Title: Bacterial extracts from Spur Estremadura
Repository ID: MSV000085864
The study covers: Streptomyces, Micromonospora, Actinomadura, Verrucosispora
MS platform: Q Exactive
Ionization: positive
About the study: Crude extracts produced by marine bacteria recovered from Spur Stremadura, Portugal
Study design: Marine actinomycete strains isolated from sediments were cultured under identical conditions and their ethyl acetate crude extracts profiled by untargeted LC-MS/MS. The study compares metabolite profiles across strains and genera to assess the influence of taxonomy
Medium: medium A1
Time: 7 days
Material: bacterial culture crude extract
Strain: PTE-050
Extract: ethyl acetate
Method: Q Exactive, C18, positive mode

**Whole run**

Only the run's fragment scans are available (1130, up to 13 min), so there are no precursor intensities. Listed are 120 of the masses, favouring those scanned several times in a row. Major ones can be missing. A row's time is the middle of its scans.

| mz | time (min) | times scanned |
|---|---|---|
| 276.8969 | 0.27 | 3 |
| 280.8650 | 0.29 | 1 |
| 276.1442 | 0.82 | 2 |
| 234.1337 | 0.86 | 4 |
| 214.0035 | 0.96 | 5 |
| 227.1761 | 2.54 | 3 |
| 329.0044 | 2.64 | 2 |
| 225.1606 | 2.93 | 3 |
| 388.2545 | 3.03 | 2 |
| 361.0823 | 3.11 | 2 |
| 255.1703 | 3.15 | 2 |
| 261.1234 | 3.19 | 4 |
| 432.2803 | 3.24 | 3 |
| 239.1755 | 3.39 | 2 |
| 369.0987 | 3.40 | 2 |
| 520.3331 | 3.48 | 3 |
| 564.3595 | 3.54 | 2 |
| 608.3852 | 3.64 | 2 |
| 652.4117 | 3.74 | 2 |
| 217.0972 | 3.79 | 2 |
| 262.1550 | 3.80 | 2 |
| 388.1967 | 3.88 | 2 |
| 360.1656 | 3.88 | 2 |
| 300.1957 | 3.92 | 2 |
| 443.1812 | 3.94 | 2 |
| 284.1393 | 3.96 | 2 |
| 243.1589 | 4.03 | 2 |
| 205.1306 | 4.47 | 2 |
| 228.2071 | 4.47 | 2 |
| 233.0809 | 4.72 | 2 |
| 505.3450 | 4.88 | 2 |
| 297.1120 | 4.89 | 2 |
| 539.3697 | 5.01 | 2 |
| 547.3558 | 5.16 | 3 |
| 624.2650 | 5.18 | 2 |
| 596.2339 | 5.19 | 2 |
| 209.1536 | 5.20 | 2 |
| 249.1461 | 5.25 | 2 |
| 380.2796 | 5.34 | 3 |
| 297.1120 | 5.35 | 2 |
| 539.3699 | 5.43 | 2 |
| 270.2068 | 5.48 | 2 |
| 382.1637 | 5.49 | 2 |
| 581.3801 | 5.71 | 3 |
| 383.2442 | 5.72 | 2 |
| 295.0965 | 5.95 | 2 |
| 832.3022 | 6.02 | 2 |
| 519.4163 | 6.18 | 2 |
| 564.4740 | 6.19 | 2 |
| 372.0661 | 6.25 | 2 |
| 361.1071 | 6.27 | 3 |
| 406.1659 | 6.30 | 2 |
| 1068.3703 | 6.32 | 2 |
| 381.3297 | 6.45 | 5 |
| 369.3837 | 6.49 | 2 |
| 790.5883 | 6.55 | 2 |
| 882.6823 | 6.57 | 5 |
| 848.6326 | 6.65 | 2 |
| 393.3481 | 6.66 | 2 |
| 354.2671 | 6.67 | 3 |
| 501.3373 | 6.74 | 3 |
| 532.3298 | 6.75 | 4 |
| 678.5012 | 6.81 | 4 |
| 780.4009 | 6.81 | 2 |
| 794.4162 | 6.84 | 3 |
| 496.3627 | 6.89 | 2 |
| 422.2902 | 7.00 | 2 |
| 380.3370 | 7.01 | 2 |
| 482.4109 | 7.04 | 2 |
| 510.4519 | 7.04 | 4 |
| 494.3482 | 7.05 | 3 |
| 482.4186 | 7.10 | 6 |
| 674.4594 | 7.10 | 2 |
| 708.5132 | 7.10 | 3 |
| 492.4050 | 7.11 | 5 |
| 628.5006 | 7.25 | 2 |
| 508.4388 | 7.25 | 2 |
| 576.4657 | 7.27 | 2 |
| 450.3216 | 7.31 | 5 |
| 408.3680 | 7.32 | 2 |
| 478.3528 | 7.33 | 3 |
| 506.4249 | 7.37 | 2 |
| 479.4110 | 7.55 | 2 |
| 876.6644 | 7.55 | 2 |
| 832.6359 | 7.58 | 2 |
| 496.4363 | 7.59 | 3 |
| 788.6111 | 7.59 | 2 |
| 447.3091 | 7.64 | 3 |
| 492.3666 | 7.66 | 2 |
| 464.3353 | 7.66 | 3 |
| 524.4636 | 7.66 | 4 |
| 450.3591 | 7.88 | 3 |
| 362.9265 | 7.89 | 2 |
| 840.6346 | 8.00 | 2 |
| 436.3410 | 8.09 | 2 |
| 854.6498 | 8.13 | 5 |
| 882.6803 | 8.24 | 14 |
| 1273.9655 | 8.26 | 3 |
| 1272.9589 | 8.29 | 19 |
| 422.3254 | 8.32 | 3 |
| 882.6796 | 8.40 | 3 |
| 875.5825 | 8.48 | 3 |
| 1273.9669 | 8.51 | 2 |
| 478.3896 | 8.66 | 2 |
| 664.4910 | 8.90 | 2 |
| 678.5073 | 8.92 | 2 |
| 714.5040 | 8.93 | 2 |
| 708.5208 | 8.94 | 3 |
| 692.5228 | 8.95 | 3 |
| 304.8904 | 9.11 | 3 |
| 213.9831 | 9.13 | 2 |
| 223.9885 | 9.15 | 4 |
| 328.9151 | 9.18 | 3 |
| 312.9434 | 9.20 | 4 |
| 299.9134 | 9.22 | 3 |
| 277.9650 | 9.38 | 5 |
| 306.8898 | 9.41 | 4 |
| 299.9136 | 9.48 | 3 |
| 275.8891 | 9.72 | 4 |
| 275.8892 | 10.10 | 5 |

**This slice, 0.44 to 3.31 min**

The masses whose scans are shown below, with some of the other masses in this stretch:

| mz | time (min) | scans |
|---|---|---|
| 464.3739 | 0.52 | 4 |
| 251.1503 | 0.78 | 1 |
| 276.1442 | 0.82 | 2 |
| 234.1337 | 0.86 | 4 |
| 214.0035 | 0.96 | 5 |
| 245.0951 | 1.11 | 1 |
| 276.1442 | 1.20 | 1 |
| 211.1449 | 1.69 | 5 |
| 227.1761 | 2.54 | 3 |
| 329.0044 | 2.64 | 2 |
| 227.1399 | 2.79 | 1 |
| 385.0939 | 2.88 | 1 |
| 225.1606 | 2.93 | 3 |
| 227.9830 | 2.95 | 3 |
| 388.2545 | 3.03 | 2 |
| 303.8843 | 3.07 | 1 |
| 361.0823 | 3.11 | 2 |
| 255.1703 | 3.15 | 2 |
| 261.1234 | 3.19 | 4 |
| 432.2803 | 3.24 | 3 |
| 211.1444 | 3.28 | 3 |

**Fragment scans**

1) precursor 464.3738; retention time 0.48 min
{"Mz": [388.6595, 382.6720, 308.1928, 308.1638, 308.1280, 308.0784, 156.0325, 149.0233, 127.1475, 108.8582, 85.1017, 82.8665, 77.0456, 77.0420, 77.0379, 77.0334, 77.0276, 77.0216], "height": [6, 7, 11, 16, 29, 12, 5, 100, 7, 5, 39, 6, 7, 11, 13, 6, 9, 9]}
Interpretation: Likely formula C28H46O4 ([M+NH4]+, ion C28H50NO4+). Estimated probability 0.71. Class: Benzene and substituted derivatives.
Candidates for C28H46O4 [M+NH4]+, with the chance of each: Didecyl phthalate, CCCCCCCCCCOC(=O)c1ccccc1C(=O)OCCCCCCCCCC, p=0.29 | not listed, p=0.71

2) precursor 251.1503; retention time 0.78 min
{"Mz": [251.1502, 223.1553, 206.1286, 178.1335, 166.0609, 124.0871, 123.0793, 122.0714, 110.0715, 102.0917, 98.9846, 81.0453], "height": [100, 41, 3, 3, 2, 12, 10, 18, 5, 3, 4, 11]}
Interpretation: Ion formula probably C12H19N4O2+. Estimated probability 0.51.

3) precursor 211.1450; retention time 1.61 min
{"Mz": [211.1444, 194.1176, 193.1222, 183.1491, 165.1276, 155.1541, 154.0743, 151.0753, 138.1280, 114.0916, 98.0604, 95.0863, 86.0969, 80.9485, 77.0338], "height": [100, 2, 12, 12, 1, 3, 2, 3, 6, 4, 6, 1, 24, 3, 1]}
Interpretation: Fragment formulas: 183.1491 C10H19N2O+, 98.0604 C5H8NO+, 86.0969 C5H12N+. [M+H]+ of C11H18N2O2; a weak lead is Cyclo(proline-leucine), CC(C)CC1NC(=O)C2CCCN2C1=O or something close to it. Estimated probability 0.63. Class: Carboxylic acids and derivatives.
Candidates for C11H18N2O2 [M+H]+, with the chance of each: Cyclo(proline-leucine), CC(C)CC1NC(=O)C2CCCN2C1=O, p=0.22 | CCCCC1NC(=O)C2CCCN2C1=O, p=0.06 | not listed, p=0.72

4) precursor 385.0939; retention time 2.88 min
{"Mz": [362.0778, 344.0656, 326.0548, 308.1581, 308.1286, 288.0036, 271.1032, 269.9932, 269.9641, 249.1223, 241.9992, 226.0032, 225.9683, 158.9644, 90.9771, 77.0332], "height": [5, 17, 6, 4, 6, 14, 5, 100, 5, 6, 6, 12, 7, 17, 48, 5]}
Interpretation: Probably not a sample metabolite as such: iron adduct ion, FeC16H25O7+. Estimated probability 0.58.

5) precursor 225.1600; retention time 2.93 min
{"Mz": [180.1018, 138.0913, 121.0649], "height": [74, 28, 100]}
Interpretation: Ion formula C12H21N2O2+; adduct and structure open. Estimated probability 1.00.
Candidates for C12H17NO2 [M+NH4]+, with the chance of each: C4 0 N-Acyl Tyramine, CCCC(=O)NCCc1ccc(O)cc1, p=0.20 | not listed, p=0.80

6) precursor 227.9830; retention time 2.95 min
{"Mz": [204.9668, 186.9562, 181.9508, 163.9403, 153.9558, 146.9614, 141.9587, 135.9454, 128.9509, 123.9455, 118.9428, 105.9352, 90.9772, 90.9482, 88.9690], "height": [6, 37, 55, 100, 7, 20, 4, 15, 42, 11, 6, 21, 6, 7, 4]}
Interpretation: Likely inorganic or metal-containing ion. Estimated probability 0.80.

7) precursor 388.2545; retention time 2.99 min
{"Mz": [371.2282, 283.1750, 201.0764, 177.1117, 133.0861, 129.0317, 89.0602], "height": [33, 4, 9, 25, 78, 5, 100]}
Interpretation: Fragments: 371.2282 C16H35O9+, 283.1750 C12H27O7+, 201.0764 C9H13O5+, 177.1117 C8H17O4+, 133.0861 C6H13O3+, 89.0602 C4H9O2+. [M+NH4]+ of C16H34O9: Octaethylene glycol, OCCOCCOCCOCCOCCOCCOCCOCCO. Estimated probability 0.91. Class: Organooxygen compounds.
Candidates for C16H34O9 [M+NH4]+, with the chance of each: Octaethylene glycol, OCCOCCOCCOCCOCCOCCOCCOCCO, p=0.91 | not listed, p=0.09

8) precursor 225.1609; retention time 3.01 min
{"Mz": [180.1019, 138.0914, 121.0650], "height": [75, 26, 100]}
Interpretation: Fragment formulas: 180.1019 C10H14NO2+, 121.0650 C8H9O+. Ion formula C12H21N2O2+; adduct and structure open. Estimated probability 1.00.
Candidates for C12H17NO2 [M+NH4]+, with the chance of each: C4 0 N-Acyl Tyramine, CCCC(=O)NCCc1ccc(O)cc1, p=0.20 | not listed, p=0.80

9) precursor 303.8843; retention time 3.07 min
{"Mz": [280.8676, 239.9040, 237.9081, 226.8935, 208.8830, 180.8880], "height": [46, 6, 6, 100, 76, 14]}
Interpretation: Likely inorganic or metal-containing ion. Estimated probability 0.80.

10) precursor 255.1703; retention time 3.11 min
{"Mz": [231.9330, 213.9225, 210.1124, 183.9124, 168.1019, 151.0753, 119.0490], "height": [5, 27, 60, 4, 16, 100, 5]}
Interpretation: Mass differences fit C2H7N to 210.1124. Likely formula C13H19NO3 ([M+NH4]+, ion C13H23N2O3+). Estimated probability 0.86.
Candidates for C13H19NO3 [M+NH4]+, with the chance of each: CCCC(=O)NCCc1ccc(O)c(OC)c1 (in silico), p=0.15 | COc1cc(CCNC(=O)C(C)C)ccc1O (in silico), p=0.06 | not listed, p=0.79

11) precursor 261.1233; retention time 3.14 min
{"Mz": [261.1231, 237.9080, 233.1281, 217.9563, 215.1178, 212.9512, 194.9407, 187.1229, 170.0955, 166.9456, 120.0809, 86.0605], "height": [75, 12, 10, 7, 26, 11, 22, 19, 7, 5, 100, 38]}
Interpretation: Mass differences fit CO to 233.1281, CH2O2 to 215.1178, C2H2O3 to 187.1229. Likely formula C14H16N2O3 ([M+H]+, ion C14H17N2O3+). A better scan would help confirm this. Estimated probability 0.92.
Candidates for C14H16N2O3 [M+H]+, with the chance of each: cyclo(-L-Phe-D-6-Hyp), O=C1C(Cc2ccccc2)N=C(O)C2(O)CCCN12, p=0.23 | cyclo(Phe-4-Hyp), O=C1C(Cc2ccccc2)N=C(O)C2CC(O)CN12, p=0.20 | 3S-hydroxylcyclo(S-Pro-S-Phe), O=C1NC(Cc2ccccc2)C(=O)N2C(O)CCC12, p=0.03 | not listed, p=0.54

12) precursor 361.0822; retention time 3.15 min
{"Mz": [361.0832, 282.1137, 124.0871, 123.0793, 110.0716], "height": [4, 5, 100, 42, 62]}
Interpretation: Fragments with one fitting formula: 124.0871 C6H10N3+, 110.0716 C5H8N3+. Possible markers: 110.0716 (histidine immonium). Formula: undetermined. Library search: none.

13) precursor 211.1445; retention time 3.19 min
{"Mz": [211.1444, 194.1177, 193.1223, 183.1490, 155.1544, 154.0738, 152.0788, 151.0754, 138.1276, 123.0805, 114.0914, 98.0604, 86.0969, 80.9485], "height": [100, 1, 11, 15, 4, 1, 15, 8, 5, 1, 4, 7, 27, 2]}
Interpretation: Mass differences fit CO to 183.1490. [M+H]+ of C11H18N2O2; a weak lead is Cyclo(proline-leucine), CC(C)CC1NC(=O)C2CCCN2C1=O or something close to it. Estimated probability 0.61.
Candidates for C11H18N2O2 [M+H]+, with the chance of each: Cyclo(proline-leucine), CC(C)CC1NC(=O)C2CCCN2C1=O, p=0.22 | CCCCC1NC(=O)C2CCCN2C1=O, p=0.06 | not listed, p=0.72

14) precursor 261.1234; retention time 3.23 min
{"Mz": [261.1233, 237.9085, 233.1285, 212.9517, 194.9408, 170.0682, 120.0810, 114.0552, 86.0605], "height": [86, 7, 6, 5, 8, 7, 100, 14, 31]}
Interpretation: Assigned product ions: 233.1285 C13H17N2O2+, 120.0810 C8H10N+, 114.0552 C5H8NO2+. Level 3: C14H16N2O3 | [M+H]+ | cyclo(Phe-4-Hyp) or isomer | O=C1NC(Cc2ccccc2)C(=O)N2CC(O)CC12 Ambiguous: cyclo(-L-Phe-D-6-Hyp) (O=C1C(Cc2ccccc2)NC(=O)C2(O)CCCN12) fits too.

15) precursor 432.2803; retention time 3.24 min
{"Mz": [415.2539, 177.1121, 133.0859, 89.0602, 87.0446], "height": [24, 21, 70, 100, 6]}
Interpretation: Mass differences fit NH3 to 415.2539. Likely Nonaethylene glycol, OCCOCCOCCOCCOCCOCCOCCOCCOCCO (C18H38O10, [M+NH4]+). Estimated probability 0.88. Class: Organooxygen compounds.
Candidates for C18H38O10 [M+NH4]+, with the chance of each: Nonaethylene glycol, OCCOCCOCCOCCOCCOCCOCCOCCOCCO, p=0.88 | not listed, p=0.12

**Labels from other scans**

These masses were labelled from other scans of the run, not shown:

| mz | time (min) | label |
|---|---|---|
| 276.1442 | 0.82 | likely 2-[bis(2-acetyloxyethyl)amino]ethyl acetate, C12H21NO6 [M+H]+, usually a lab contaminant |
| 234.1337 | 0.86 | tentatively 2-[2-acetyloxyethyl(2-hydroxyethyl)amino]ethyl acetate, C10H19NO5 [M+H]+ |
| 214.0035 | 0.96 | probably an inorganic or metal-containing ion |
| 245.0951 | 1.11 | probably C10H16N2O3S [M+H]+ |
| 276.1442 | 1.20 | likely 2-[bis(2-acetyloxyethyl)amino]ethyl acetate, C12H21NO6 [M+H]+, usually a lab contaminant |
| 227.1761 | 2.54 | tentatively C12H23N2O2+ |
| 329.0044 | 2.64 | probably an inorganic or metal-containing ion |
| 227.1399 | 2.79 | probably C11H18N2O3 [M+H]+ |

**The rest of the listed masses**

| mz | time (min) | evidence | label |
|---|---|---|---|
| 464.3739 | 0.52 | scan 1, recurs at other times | probably C28H46O4 [M+NH4]+ (perhaps background, or a peak's tail) |
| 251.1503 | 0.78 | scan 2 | tentatively C12H19N4O2+ |
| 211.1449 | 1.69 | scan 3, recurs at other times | tentatively Cyclo(proline-leucine) or an isomer, C11H18N2O2 [M+H]+ (perhaps background, or a peak's tail) |
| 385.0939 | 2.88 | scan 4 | probably an iron adduct ion |
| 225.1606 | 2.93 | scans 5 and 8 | C12H21N2O2+ |
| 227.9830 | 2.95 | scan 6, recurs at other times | probably an inorganic or metal-containing ion (perhaps background, or a peak's tail) |
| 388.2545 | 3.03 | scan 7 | Octaethylene glycol, C16H34O9 [M+NH4]+, usually a lab contaminant |
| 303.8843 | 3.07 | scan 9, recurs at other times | probably an inorganic or metal-containing ion (perhaps background, or a peak's tail) |
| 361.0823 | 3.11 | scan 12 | no label |
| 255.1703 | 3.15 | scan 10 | probably C13H19NO3 [M+NH4]+ |
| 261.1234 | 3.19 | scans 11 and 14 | tentatively cyclo(Phe-4-Hyp) or an isomer, C14H16N2O3 [M+H]+ |
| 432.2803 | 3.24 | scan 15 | likely Nonaethylene glycol, C18H38O10 [M+NH4]+, usually a lab contaminant |
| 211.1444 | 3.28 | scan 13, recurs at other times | tentatively Cyclo(proline-leucine) or an isomer, C11H18N2O2 [M+H]+ (perhaps background, or a peak's tail) |